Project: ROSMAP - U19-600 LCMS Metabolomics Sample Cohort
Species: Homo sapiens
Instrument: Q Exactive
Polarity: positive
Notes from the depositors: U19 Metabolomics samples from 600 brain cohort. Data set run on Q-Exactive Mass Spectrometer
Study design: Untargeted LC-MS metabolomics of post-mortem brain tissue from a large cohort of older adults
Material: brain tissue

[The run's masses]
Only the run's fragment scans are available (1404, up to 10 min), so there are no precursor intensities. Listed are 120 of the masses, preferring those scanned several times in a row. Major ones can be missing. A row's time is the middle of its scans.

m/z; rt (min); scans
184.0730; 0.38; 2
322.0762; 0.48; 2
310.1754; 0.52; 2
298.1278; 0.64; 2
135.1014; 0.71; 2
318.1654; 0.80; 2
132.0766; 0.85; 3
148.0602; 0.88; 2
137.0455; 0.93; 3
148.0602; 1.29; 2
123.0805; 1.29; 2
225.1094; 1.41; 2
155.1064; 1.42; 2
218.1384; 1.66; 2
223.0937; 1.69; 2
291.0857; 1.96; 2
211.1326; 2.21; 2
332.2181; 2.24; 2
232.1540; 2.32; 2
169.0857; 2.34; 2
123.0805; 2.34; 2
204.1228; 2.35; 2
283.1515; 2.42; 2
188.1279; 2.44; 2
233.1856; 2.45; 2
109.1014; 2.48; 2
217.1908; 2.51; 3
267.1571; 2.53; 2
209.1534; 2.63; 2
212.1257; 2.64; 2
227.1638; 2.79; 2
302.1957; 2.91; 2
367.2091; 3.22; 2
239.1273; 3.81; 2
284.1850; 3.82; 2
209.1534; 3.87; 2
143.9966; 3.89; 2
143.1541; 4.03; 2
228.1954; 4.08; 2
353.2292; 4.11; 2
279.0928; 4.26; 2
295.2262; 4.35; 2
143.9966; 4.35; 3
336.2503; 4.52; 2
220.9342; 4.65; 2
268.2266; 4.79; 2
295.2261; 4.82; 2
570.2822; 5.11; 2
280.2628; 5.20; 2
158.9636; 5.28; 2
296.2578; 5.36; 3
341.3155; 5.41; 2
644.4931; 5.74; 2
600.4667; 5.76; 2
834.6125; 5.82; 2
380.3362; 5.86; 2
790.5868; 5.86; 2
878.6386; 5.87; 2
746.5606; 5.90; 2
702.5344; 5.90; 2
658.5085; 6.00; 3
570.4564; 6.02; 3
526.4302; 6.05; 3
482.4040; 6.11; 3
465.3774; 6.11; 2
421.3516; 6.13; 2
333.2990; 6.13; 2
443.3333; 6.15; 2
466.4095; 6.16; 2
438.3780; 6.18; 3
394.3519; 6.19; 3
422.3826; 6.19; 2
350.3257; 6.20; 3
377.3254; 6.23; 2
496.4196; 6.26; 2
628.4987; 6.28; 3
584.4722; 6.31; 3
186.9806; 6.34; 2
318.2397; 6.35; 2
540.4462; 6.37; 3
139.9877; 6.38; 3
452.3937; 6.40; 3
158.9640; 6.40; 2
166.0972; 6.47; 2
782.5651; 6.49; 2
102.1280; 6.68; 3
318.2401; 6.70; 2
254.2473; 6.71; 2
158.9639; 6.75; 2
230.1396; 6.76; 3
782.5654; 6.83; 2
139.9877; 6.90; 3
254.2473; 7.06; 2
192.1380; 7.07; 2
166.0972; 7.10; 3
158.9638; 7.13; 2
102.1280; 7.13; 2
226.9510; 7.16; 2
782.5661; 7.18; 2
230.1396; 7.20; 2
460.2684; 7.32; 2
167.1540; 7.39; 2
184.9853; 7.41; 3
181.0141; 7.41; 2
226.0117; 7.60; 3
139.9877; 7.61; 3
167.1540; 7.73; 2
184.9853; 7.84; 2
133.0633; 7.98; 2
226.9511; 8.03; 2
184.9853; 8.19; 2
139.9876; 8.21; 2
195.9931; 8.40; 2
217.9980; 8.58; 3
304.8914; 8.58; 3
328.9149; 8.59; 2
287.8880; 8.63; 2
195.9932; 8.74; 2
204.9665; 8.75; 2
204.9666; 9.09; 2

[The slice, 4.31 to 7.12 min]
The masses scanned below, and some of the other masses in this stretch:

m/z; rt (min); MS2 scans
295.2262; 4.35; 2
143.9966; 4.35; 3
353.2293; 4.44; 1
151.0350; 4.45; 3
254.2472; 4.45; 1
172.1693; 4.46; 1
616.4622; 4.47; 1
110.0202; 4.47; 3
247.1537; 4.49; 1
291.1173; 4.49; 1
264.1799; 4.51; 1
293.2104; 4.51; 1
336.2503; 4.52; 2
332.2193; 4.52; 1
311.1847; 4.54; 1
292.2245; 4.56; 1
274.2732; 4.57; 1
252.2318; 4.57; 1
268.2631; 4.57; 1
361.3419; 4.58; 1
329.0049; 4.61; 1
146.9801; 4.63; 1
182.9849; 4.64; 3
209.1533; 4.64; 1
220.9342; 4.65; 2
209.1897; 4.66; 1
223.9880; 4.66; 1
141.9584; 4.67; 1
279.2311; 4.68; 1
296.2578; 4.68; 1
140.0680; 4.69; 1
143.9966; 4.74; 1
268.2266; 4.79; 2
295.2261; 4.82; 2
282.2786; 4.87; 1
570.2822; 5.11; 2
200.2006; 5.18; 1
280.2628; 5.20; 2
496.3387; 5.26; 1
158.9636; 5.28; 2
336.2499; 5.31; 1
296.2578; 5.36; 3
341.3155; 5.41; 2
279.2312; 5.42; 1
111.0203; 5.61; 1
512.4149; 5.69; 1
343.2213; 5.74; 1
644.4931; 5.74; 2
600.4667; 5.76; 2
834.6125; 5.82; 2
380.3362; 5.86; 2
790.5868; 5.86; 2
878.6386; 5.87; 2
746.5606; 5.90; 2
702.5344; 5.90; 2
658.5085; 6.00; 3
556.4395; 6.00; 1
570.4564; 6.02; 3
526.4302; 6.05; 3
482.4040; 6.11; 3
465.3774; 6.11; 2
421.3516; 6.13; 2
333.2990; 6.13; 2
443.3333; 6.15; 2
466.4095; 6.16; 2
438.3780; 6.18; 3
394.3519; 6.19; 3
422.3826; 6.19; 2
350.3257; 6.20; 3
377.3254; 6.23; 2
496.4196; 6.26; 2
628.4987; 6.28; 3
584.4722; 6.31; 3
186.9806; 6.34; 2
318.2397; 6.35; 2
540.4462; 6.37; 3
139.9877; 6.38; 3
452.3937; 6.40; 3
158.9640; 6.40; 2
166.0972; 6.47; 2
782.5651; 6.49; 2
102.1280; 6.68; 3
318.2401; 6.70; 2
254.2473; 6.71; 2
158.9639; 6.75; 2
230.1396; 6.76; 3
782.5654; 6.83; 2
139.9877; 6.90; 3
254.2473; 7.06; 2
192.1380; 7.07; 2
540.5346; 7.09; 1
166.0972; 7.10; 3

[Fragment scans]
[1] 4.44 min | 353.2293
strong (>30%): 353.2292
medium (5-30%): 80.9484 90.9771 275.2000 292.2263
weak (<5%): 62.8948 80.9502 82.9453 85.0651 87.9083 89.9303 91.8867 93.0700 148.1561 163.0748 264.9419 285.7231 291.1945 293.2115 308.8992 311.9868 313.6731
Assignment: The ion is C18H34NaO5+. Another ion of the same compound would help confirm this.

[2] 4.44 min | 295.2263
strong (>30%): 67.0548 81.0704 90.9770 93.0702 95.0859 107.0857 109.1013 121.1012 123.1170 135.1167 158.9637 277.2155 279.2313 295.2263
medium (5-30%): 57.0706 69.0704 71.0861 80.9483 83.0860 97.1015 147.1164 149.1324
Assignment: Likely formula C18H30O3 ([M+H]+, ion C18H31O3+).
Assigned peaks: m/z 57.0706 C4H9+ | m/z 67.0548 C5H7+ | m/z 69.0704 C5H9+ | m/z 71.0861 C5H11+ | m/z 81.0704 C6H9+ | m/z 83.0860 C6H11+ | m/z 93.0702 C7H9+ | m/z 95.0859 C7H11+ | m/z 97.1015 C7H13+ | m/z 107.0857 C8H11+ | m/z 109.1013 C8H13+ | m/z 121.1012 C9H13+ | m/z 123.1170 C9H15+ | m/z 135.1167 C10H15+ | m/z 147.1164 C11H15+ | m/z 149.1324 C11H17+ | m/z 295.2263 C18H31O3+ (precursor)

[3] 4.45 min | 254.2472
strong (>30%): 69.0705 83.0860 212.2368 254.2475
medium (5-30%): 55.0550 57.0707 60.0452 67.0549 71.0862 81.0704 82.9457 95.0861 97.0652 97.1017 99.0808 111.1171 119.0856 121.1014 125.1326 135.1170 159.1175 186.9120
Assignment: Likely formula C16H31NO ([M+H]+, ion C16H32NO+).
Candidates for C16H31NO [M+H]+, with the chance of each: 0.10 N-[(E)-tetradec-2-enyl]acetamide, CCCCCCCCCCCC=CCNC(C)=O | 0.90 something else
Assigned peaks: m/z 55.0550 C4H7+ | m/z 57.0707 C4H9+ | m/z 60.0452 C2H6NO+ | m/z 67.0549 C5H7+ | m/z 69.0705 C5H9+ | m/z 71.0862 C5H11+ | m/z 81.0704 C6H9+ | m/z 83.0860 C6H11+ | m/z 95.0861 C7H11+ | m/z 97.0652 C6H9O+ | m/z 97.1017 C7H13+ | m/z 99.0808 C6H11O+ | m/z 111.1171 C8H15+ | m/z 119.0856 C9H11+ | m/z 121.1014 C9H13+ | m/z 125.1326 C9H17+ | m/z 135.1170 C10H15+ | m/z 212.2368 C14H30N+ (C2H2O lost) | m/z 254.2475 C16H32NO+ (precursor)

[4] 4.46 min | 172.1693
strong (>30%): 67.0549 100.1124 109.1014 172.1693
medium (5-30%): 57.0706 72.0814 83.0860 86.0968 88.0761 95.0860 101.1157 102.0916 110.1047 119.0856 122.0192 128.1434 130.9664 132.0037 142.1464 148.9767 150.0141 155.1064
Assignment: Likely formula C10H21NO ([M+H]+, ion C10H22NO+).
Assigned peaks: m/z 57.0706 C4H9+ | m/z 67.0549 C5H7+ | m/z 72.0814 C4H10N+ | m/z 83.0860 C6H11+ (C4H11NO lost) | m/z 86.0968 C5H12N+ (C5H10O lost) | m/z 88.0761 C4H10NO+ (C6H12 lost) | m/z 95.0860 C7H11+ | m/z 100.1124 C6H14N+ (C4H8O lost) | m/z 102.0916 C5H12NO+ (C5H10 lost) | m/z 109.1014 C8H13+ | m/z 128.1434 C8H18N+ (C2H4O lost) | m/z 172.1693 C10H22NO+ (precursor)

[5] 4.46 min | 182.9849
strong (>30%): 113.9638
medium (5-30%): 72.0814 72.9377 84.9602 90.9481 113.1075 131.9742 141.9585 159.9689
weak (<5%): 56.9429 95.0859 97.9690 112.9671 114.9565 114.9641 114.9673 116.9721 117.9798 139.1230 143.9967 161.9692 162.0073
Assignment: Likely inorganic or metal-containing ion.

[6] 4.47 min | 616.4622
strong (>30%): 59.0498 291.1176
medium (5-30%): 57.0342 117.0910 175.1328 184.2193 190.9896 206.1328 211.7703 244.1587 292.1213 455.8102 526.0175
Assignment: [M+NH4]+ of C30H62O11, probably PPG (10), CC(O)COC(C)COC(C)COC(C)COC(C)COC(C)COC(C)COC(C)COC(C)COC(C)CO. Class: Organooxygen compounds.
Candidates for C30H62O11 [M+NH4]+, with the chance of each: 0.86 PPG (10), CC(O)COC(C)COC(C)COC(C)COC(C)COC(C)COC(C)COC(C)COC(C)COC(C)CO | 0.14 something else
Assigned peaks: m/z 57.0342 C3H5O+ | m/z 59.0498 C3H7O+ | m/z 117.0910 C6H13O2+ | m/z 175.1328 C9H19O3+

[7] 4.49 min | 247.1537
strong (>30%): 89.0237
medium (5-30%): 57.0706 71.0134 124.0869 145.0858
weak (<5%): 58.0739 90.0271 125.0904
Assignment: Tentatively dibutyl (s)-malate, CCCCOC(=O)CC(O)C(=O)OCCCC (C12H22O5, [M+H]+). Class: Hydroxy acids and derivatives.
Candidates for C12H22O5 [M+H]+, with the chance of each: 0.67 dibutyl (s)-malate, CCCCOC(=O)CC(O)C(=O)OCCCC | 0.33 something else
Assigned peaks: m/z 57.0706 C4H9+ | m/z 71.0134 C3H3O2+ | m/z 89.0237 C3H5O3+ | m/z 145.0858 C7H13O3+

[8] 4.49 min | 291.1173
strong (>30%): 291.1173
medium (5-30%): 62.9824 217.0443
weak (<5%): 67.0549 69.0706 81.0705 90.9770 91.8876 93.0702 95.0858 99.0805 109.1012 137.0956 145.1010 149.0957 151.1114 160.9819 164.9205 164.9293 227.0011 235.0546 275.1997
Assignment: Elutes with scan 7, and together they fit one molecule, C12H22O5, as [M+H]+ there and [M+2Na-H]+ here. From this scan alone: Neutral losses: C4H8 to 235.0546. Fragments with one fitting formula: 109.1012 C8H13+, 95.0858 C7H11+, 93.0702 C7H9+.

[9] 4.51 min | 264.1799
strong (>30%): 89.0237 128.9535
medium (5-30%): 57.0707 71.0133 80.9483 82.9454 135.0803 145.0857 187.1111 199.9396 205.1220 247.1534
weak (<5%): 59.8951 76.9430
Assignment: Elutes with scan 7, and together they fit one molecule, C12H22O5, as [M+H]+ there and [M+NH4]+ here. [M+NH4]+ of C12H22O5, probably dibutyl (s)-malate, CCCCOC(=O)CC(O)C(=O)OCCCC.
Candidates for C12H22O5 [M+NH4]+, with the chance of each: 0.70 dibutyl (s)-malate, CCCCOC(=O)CC(O)C(=O)OCCCC | 0.30 something else
Assigned peaks: m/z 57.0707 C4H9+ | m/z 71.0133 C3H3O2+ | m/z 89.0237 C3H5O3+ | m/z 135.0803 C9H11O+ | m/z 145.0857 C7H13O3+ | m/z 247.1534 C12H23O5+ (NH3 lost)

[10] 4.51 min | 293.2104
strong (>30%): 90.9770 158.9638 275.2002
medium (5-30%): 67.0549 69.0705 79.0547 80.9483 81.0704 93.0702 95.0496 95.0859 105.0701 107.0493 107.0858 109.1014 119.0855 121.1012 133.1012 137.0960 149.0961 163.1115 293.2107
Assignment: The ion is C18H29O3+.
Assigned peaks: m/z 67.0549 C5H7+ | m/z 69.0705 C5H9+ | m/z 79.0547 C6H7+ | m/z 81.0704 C6H9+ | m/z 93.0702 C7H9+ | m/z 95.0496 C6H7O+ | m/z 95.0859 C7H11+ | m/z 105.0701 C8H9+ | m/z 107.0493 C7H7O+ | m/z 107.0858 C8H11+ | m/z 109.1014 C8H13+ | m/z 119.0855 C9H11+ | m/z 121.1012 C9H13+ | m/z 133.1012 C10H13+ | m/z 137.0960 C9H13O+ | m/z 149.0961 C10H13O+ | m/z 163.1115 C11H15O+ | m/z 275.2002 C18H27O2+ (H2O lost) | m/z 293.2107 C18H29O3+ (precursor)

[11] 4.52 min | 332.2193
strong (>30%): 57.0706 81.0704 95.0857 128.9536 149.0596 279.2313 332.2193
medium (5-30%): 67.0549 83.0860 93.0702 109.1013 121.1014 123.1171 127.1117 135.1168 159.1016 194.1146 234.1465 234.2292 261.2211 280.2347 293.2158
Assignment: Ion formula probably C18H31NNaO3+. A better scan would help confirm this.
Assigned peaks: m/z 57.0706 C4H9+ | m/z 67.0549 C5H7+ | m/z 81.0704 C6H9+ | m/z 83.0860 C6H11+ | m/z 93.0702 C7H9+ | m/z 95.0857 C7H11+ | m/z 109.1013 C8H13+ | m/z 121.1014 C9H13+ | m/z 123.1171 C9H15+ | m/z 127.1117 C8H15O+ | m/z 135.1168 C10H15+ | m/z 149.0596 C9H9O2+ | m/z 159.1016 C8H15O3+ | m/z 194.1146 C9H17NNaO2+ | m/z 234.1465 C12H21NNaO2+ (C6H10O lost) | m/z 261.2211 C18H29O+ (H2NNaO2 lost) | m/z 332.2193 C18H31NNaO3+ (precursor)

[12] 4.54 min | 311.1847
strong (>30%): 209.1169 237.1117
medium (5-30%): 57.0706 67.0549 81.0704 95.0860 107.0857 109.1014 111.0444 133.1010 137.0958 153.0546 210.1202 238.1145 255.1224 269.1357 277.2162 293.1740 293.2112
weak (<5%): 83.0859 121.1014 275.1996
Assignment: Likely formula C17H26O5 ([M+H]+, ion C17H27O5+).
Assigned peaks: m/z 57.0706 C4H9+ | m/z 67.0549 C5H7+ | m/z 81.0704 C6H9+ | m/z 83.0859 C6H11+ | m/z 95.0860 C7H11+ | m/z 107.0857 C8H11+ | m/z 109.1014 C8H13+ | m/z 111.0444 C6H7O2+ | m/z 121.1014 C9H13+ | m/z 133.1010 C10H13+ | m/z 137.0958 C9H13O+ | m/z 153.0546 C8H9O3+ | m/z 209.1169 C12H17O3+ | m/z 237.1117 C13H17O4+ (C4H10O lost) | m/z 255.1224 C13H19O5+ (C4H8 lost)

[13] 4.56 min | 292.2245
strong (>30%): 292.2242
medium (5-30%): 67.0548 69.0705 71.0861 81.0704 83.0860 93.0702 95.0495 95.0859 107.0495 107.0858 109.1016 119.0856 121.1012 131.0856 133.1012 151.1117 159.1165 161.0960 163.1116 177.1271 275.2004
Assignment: Fragments with one fitting formula: 109.1016 C8H13+, 95.0859 C7H11+, 83.0860 C6H11+, 81.0704 C6H9+, 67.0548 C5H7+.

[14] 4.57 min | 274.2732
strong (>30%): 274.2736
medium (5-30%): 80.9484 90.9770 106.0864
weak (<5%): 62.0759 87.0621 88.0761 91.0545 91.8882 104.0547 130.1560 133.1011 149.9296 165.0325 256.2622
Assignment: The ion is C16H36NO2+. A better scan would help confirm this.

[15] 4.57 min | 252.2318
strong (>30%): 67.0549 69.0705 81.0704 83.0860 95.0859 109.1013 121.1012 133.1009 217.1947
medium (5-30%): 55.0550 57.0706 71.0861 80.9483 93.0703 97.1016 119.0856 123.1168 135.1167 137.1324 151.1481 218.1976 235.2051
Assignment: Tentatively the lipid FA 16:2 amide (C16H29NO, [M+H]+).
Assigned peaks: m/z 55.0550 C4H7+ | m/z 57.0706 C4H9+ | m/z 67.0549 C5H7+ | m/z 69.0705 C5H9+ | m/z 71.0861 C5H11+ | m/z 81.0704 C6H9+ | m/z 83.0860 C6H11+ | m/z 93.0703 C7H9+ | m/z 95.0859 C7H11+ | m/z 97.1016 C7H13+ | m/z 109.1013 C8H13+ | m/z 119.0856 C9H11+ | m/z 121.1012 C9H13+ | m/z 123.1168 C9H15+ | m/z 133.1009 C10H13+ | m/z 135.1167 C10H15+ | m/z 137.1324 C10H17+ | m/z 151.1481 C11H19+ | m/z 217.1947 C16H25+ (H2O + NH3 lost) | m/z 235.2051 C16H27O+ (NH3 lost)

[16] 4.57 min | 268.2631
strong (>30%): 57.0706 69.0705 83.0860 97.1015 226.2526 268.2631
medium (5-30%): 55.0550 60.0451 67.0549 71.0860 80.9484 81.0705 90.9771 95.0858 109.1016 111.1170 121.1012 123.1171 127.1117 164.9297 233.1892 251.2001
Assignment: Likely formula C17H33NO ([M+H]+, ion C17H34NO+).
Assigned peaks: m/z 55.0550 C4H7+ | m/z 57.0706 C4H9+ | m/z 60.0451 C2H6NO+ | m/z 67.0549 C5H7+ | m/z 69.0705 C5H9+ | m/z 71.0860 C5H11+ | m/z 81.0705 C6H9+ | m/z 83.0860 C6H11+ | m/z 95.0858 C7H11+ | m/z 97.1015 C7H13+ | m/z 109.1016 C8H13+ | m/z 111.1170 C8H15+ | m/z 121.1012 C9H13+ | m/z 123.1171 C9H15+ | m/z 127.1117 C8H15O+ | m/z 226.2526 C15H32N+ (C2H2O lost) | m/z 268.2631 C17H34NO+ (precursor)

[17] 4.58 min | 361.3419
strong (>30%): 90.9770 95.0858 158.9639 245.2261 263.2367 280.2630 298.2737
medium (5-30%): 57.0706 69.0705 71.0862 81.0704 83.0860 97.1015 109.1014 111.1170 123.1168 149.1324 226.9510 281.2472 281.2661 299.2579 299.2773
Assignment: Fragments with one fitting formula: 149.1324 C11H17+, 123.1168 C9H15+, 111.1170 C8H15+, 109.1014 C8H13+, 97.1015 C7H13+, 95.0858 C7H11+, 83.0860 C6H11+, 81.0704 C6H9+.

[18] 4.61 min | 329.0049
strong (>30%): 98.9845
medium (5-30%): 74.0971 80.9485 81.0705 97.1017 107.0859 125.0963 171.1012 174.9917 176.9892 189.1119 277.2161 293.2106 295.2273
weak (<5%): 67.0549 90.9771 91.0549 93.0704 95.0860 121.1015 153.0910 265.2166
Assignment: Fragments with one fitting formula: 125.0963 C8H13O+, 107.0859 C8H11+, 97.1017 C7H13+.

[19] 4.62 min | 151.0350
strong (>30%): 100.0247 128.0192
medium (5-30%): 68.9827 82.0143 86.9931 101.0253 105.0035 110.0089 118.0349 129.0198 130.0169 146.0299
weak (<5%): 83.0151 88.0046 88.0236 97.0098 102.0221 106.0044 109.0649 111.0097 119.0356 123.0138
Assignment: Reads as magnesium adduct ion (MgC5H7N2O2+).

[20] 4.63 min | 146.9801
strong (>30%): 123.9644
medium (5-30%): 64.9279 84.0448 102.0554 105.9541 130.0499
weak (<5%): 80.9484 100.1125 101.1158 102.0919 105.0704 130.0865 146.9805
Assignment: Likely inorganic or metal-containing ion.

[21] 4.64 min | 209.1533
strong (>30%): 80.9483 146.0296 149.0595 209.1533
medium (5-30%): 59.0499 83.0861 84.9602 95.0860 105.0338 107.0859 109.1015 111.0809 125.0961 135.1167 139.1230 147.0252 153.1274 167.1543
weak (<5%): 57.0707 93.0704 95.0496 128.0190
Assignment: Ion formula probably C13H21O2+.

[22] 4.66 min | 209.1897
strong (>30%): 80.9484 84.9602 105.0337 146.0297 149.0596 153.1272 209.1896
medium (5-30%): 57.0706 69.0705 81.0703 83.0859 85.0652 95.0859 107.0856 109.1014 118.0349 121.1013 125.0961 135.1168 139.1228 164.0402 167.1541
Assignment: The ion is C14H25O+.

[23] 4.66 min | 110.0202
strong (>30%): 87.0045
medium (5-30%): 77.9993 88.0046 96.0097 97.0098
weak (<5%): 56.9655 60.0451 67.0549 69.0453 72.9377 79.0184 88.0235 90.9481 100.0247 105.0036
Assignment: Likely inorganic or metal-containing ion.

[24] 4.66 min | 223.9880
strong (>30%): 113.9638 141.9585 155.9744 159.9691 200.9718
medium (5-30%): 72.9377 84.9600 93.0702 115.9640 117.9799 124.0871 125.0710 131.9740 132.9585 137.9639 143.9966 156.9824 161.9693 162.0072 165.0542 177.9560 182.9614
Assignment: Likely inorganic or metal-containing ion.

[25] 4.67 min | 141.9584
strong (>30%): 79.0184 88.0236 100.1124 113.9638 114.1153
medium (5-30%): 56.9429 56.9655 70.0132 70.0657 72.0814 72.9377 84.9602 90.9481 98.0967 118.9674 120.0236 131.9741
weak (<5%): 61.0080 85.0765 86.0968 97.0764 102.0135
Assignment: Reads as iron adduct ion (FeC3H4NO2+). A better scan would help confirm this.

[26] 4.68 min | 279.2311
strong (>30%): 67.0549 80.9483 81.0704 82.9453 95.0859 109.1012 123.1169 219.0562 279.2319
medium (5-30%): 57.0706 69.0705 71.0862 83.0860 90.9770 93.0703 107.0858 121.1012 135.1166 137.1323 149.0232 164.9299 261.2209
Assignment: Tentatively the lipid FA 18:2;O (C18H32O3, [M+H-H2O]+).
Assigned peaks: m/z 57.0706 C4H9+ | m/z 67.0549 C5H7+ | m/z 69.0705 C5H9+ | m/z 71.0862 C5H11+ | m/z 81.0704 C6H9+ | m/z 83.0860 C6H11+ | m/z 93.0703 C7H9+ | m/z 95.0859 C7H11+ | m/z 107.0858 C8H11+ | m/z 109.1012 C8H13+ | m/z 121.1012 C9H13+ | m/z 123.1169 C9H15+ | m/z 135.1166 C10H15+ | m/z 137.1323 C10H17+ | m/z 261.2209 C18H29O+ (H2O lost) | m/z 279.2319 C18H31O2+ (precursor)

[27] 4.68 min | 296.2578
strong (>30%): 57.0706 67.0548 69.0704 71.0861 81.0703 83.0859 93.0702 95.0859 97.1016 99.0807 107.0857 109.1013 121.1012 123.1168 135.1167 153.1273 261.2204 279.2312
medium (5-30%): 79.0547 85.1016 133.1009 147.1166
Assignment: The ion is C18H34NO2+.
Assigned peaks: m/z 57.0706 C4H9+ | m/z 67.0548 C5H7+ | m/z 69.0704 C5H9+ | m/z 71.0861 C5H11+ | m/z 79.0547 C6H7+ | m/z 81.0703 C6H9+ | m/z 83.0859 C6H11+ | m/z 85.1016 C6H13+ | m/z 93.0702 C7H9+ | m/z 95.0859 C7H11+ | m/z 97.1016 C7H13+ | m/z 99.0807 C6H11O+ | m/z 107.0857 C8H11+ | m/z 109.1013 C8H13+ | m/z 121.1012 C9H13+ | m/z 123.1168 C9H15+ | m/z 133.1009 C10H13+ | m/z 135.1167 C10H15+ | m/z 147.1166 C11H15+ | m/z 153.1273 C10H17O+

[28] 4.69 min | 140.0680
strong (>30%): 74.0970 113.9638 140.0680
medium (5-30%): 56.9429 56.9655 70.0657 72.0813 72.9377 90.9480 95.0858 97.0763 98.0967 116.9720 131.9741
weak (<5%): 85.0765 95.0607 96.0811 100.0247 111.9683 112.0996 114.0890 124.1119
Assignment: Fragments with one fitting formula: 95.0607 C5H7N2+, 72.0813 C4H10N+.

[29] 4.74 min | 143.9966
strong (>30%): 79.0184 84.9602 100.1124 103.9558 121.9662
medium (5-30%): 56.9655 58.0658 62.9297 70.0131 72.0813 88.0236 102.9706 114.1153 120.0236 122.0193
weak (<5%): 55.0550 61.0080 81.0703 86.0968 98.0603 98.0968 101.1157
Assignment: Fragments with one fitting formula: 79.0184 C5H3O+.

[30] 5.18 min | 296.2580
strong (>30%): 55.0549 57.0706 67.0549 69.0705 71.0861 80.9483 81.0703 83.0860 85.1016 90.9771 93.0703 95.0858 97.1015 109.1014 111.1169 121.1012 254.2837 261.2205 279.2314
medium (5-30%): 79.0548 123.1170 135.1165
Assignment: The ion is C18H34NO2+.
Assigned peaks: m/z 55.0549 C4H7+ | m/z 57.0706 C4H9+ | m/z 67.0549 C5H7+ | m/z 69.0705 C5H9+ | m/z 71.0861 C5H11+ | m/z 79.0548 C6H7+ | m/z 81.0703 C6H9+ | m/z 83.0860 C6H11+ | m/z 85.1016 C6H13+ | m/z 93.0703 C7H9+ | m/z 95.0858 C7H11+ | m/z 97.1015 C7H13+ | m/z 109.1014 C8H13+ | m/z 111.1169 C8H15+ | m/z 121.1012 C9H13+ | m/z 123.1170 C9H15+ | m/z 135.1165 C10H15+ | m/z 279.2314 C18H31O2+ (NH3 lost)

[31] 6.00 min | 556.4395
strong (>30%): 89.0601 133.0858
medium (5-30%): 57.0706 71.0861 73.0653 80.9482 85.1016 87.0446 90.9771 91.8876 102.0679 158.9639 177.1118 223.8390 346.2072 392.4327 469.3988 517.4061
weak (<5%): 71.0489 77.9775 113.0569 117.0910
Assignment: Likely Octaethylene glycol monododecyl ether, CCCCCCCCCCCCOCCOCCOCCOCCOCCOCCOCCOCCO or a close isomer (C28H58O9, [M+NH4]+). Class: Organooxygen compounds.
Assigned peaks: m/z 57.0706 C4H9+ | m/z 71.0489 C4H7O+ | m/z 71.0861 C5H11+ | m/z 73.0653 C4H9O+ | m/z 85.1016 C6H13+ | m/z 87.0446 C4H7O2+ | m/z 89.0601 C4H9O2+ | m/z 117.0910 C6H13O2+ | m/z 133.0858 C6H13O3+ | m/z 177.1118 C8H17O4+

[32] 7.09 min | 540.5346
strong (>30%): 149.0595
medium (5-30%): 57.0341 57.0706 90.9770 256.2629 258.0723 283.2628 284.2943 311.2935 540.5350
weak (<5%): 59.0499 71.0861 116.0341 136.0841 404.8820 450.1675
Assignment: Ion formula probably C34H70NO3+.

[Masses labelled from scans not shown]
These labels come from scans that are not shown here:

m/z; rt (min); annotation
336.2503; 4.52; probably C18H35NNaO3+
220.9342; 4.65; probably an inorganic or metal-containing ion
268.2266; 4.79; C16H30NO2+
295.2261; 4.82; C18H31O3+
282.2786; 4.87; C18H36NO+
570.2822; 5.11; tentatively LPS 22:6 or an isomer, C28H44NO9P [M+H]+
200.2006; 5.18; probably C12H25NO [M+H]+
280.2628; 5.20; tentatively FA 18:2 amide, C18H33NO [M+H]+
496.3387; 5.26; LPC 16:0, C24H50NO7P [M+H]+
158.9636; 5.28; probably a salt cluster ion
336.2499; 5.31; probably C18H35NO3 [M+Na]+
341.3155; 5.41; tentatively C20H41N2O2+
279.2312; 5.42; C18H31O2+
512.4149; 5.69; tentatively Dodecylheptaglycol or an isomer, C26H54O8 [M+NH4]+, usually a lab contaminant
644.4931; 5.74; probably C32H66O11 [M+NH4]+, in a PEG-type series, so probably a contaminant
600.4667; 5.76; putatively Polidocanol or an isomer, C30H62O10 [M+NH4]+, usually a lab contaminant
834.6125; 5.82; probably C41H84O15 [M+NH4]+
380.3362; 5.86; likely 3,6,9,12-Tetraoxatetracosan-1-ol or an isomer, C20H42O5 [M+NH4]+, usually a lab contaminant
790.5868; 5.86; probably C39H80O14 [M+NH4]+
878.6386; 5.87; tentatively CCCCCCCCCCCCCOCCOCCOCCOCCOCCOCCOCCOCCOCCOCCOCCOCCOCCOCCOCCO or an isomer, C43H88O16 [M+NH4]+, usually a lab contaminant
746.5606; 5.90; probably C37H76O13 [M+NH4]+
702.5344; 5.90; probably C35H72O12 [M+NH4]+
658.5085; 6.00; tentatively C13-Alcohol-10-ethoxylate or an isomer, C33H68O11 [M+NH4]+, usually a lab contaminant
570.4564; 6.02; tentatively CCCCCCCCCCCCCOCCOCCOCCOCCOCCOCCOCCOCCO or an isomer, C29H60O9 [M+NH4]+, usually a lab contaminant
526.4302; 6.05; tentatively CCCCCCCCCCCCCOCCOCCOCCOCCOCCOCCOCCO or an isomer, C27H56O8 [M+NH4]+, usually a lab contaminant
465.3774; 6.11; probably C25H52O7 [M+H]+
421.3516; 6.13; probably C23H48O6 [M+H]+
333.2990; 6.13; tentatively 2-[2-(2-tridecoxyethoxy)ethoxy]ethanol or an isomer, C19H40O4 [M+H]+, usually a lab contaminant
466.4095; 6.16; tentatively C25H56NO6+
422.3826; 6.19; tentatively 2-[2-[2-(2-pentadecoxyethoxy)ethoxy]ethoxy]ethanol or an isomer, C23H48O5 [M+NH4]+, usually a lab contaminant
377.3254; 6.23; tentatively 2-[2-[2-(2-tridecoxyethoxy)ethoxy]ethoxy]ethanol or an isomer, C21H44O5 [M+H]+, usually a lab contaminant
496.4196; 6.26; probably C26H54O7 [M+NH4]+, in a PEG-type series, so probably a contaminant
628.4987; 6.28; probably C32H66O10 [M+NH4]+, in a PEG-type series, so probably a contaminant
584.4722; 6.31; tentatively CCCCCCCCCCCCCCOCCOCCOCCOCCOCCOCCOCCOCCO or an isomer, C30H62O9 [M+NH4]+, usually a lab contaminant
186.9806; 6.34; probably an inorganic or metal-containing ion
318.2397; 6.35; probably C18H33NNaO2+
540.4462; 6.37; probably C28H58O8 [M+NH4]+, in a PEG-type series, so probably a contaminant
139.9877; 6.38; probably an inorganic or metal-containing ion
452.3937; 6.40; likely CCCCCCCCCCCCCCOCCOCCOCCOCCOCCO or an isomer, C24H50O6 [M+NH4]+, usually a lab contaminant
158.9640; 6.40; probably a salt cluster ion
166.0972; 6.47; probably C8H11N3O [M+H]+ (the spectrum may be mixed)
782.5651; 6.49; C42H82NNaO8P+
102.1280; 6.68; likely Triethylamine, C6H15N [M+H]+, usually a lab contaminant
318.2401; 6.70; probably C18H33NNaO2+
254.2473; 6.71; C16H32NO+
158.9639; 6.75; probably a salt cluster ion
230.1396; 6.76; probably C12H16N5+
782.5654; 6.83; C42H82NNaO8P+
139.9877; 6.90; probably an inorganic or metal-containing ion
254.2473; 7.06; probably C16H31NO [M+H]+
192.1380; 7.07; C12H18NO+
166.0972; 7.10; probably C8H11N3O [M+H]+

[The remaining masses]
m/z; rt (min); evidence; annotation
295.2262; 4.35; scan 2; probably C18H30O3 [M+H]+
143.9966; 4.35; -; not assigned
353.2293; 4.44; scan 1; probably C18H34NaO5+
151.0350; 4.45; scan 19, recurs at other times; probably a magnesium adduct ion (perhaps background, or a peak's tail)
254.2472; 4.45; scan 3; probably C16H31NO [M+H]+
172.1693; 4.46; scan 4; probably C10H21NO [M+H]+
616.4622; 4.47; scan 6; likely PPG (10), C30H62O11 [M+NH4]+, usually a lab contaminant
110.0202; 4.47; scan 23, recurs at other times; probably an inorganic or metal-containing ion (perhaps background, or a peak's tail)
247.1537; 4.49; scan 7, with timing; probably [M+H]+ of the molecule that gives 264.1799 (likely dibutyl (s)-malate), usually a lab contaminant
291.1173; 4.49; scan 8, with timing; probably [M+2Na-H]+ of the molecule that gives 264.1799 (likely dibutyl (s)-malate), usually a lab contaminant
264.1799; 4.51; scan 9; likely dibutyl (s)-malate, C12H22O5 [M+NH4]+, usually a lab contaminant
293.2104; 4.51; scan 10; C18H29O3+
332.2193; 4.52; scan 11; tentatively C18H31NNaO3+
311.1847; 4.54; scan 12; probably C17H26O5 [M+H]+
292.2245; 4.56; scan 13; not assigned
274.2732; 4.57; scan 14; probably C16H36NO2+
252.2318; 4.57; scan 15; tentatively FA 16:2 amide, C16H29NO [M+H]+
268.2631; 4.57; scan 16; probably C17H33NO [M+H]+
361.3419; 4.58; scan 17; not assigned
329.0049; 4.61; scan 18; not assigned
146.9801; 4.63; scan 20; probably an inorganic or metal-containing ion
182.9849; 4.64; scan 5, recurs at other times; probably an inorganic or metal-containing ion (perhaps background, or a peak's tail)
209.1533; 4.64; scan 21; tentatively C13H21O2+
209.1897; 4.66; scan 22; probably C14H25O+
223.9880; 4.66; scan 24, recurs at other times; probably an inorganic or metal-containing ion (perhaps background, or a peak's tail)
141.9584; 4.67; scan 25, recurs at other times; probably an iron adduct ion (perhaps background, or a peak's tail)
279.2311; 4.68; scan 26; tentatively FA 18:2;O, C18H32O3 [M+H-H2O]+
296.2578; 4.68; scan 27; C18H34NO2+
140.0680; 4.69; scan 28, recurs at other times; not assigned (perhaps background, or a peak's tail)
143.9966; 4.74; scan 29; not assigned
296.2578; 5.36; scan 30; C18H34NO2+
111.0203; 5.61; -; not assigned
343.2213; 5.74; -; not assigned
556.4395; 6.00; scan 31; likely Octaethylene glycol monododecyl ether or an isomer, C28H58O9 [M+NH4]+, usually a lab contaminant
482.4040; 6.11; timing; probably [M+NH4]+ of the molecule that gives 465.3774 (C25H52O7)
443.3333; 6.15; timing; probably [M+Na]+ of the molecule that gives 421.3516 (C23H48O6)
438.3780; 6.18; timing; probably [M+NH4]+ of the molecule that gives 421.3516 (C23H48O6)
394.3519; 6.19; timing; probably [M+NH4]+ of the molecule that gives 377.3254 (C21H44O5), usually a lab contaminant
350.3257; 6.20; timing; probably [M+NH4]+ of the molecule that gives 333.2990 (tentatively 2-[2-(2-tridecoxyethoxy)ethoxy]ethanol or an isomer), usually a lab contaminant
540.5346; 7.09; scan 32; tentatively C34H70NO3+

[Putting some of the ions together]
- At 4.51 min, 3 masses probably come from one molecule, likely dibutyl (s)-malate (C12H22O5), usually a lab contaminant: 264.1799 [M+NH4]+, 247.1537 [M+H]+ and 291.1173 [M+2Na-H]+.
- At 6.11 min, 2 masses probably come from one molecule, C25H52O7: 465.3774 [M+H]+ and 482.4040 [M+NH4]+.
- At 6.13 min, 3 masses probably come from one molecule, C23H48O6: 421.3516 [M+H]+, 443.3333 [M+Na]+ and 438.3780 [M+NH4]+.
- At 6.13 min, 2 masses probably come from one molecule, tentatively 2-[2-(2-tridecoxyethoxy)ethoxy]ethanol or an isomer (C19H40O4), usually a lab contaminant: 333.2990 [M+H]+ and 350.3257 [M+NH4]+.
- At 6.23 min, 2 masses probably come from one molecule, tentatively 2-[2-[2-(2-tridecoxyethoxy)ethoxy]ethoxy]ethanol or an isomer (C21H44O5), usually a lab contaminant: 377.3254 [M+H]+ and 394.3519 [M+NH4]+.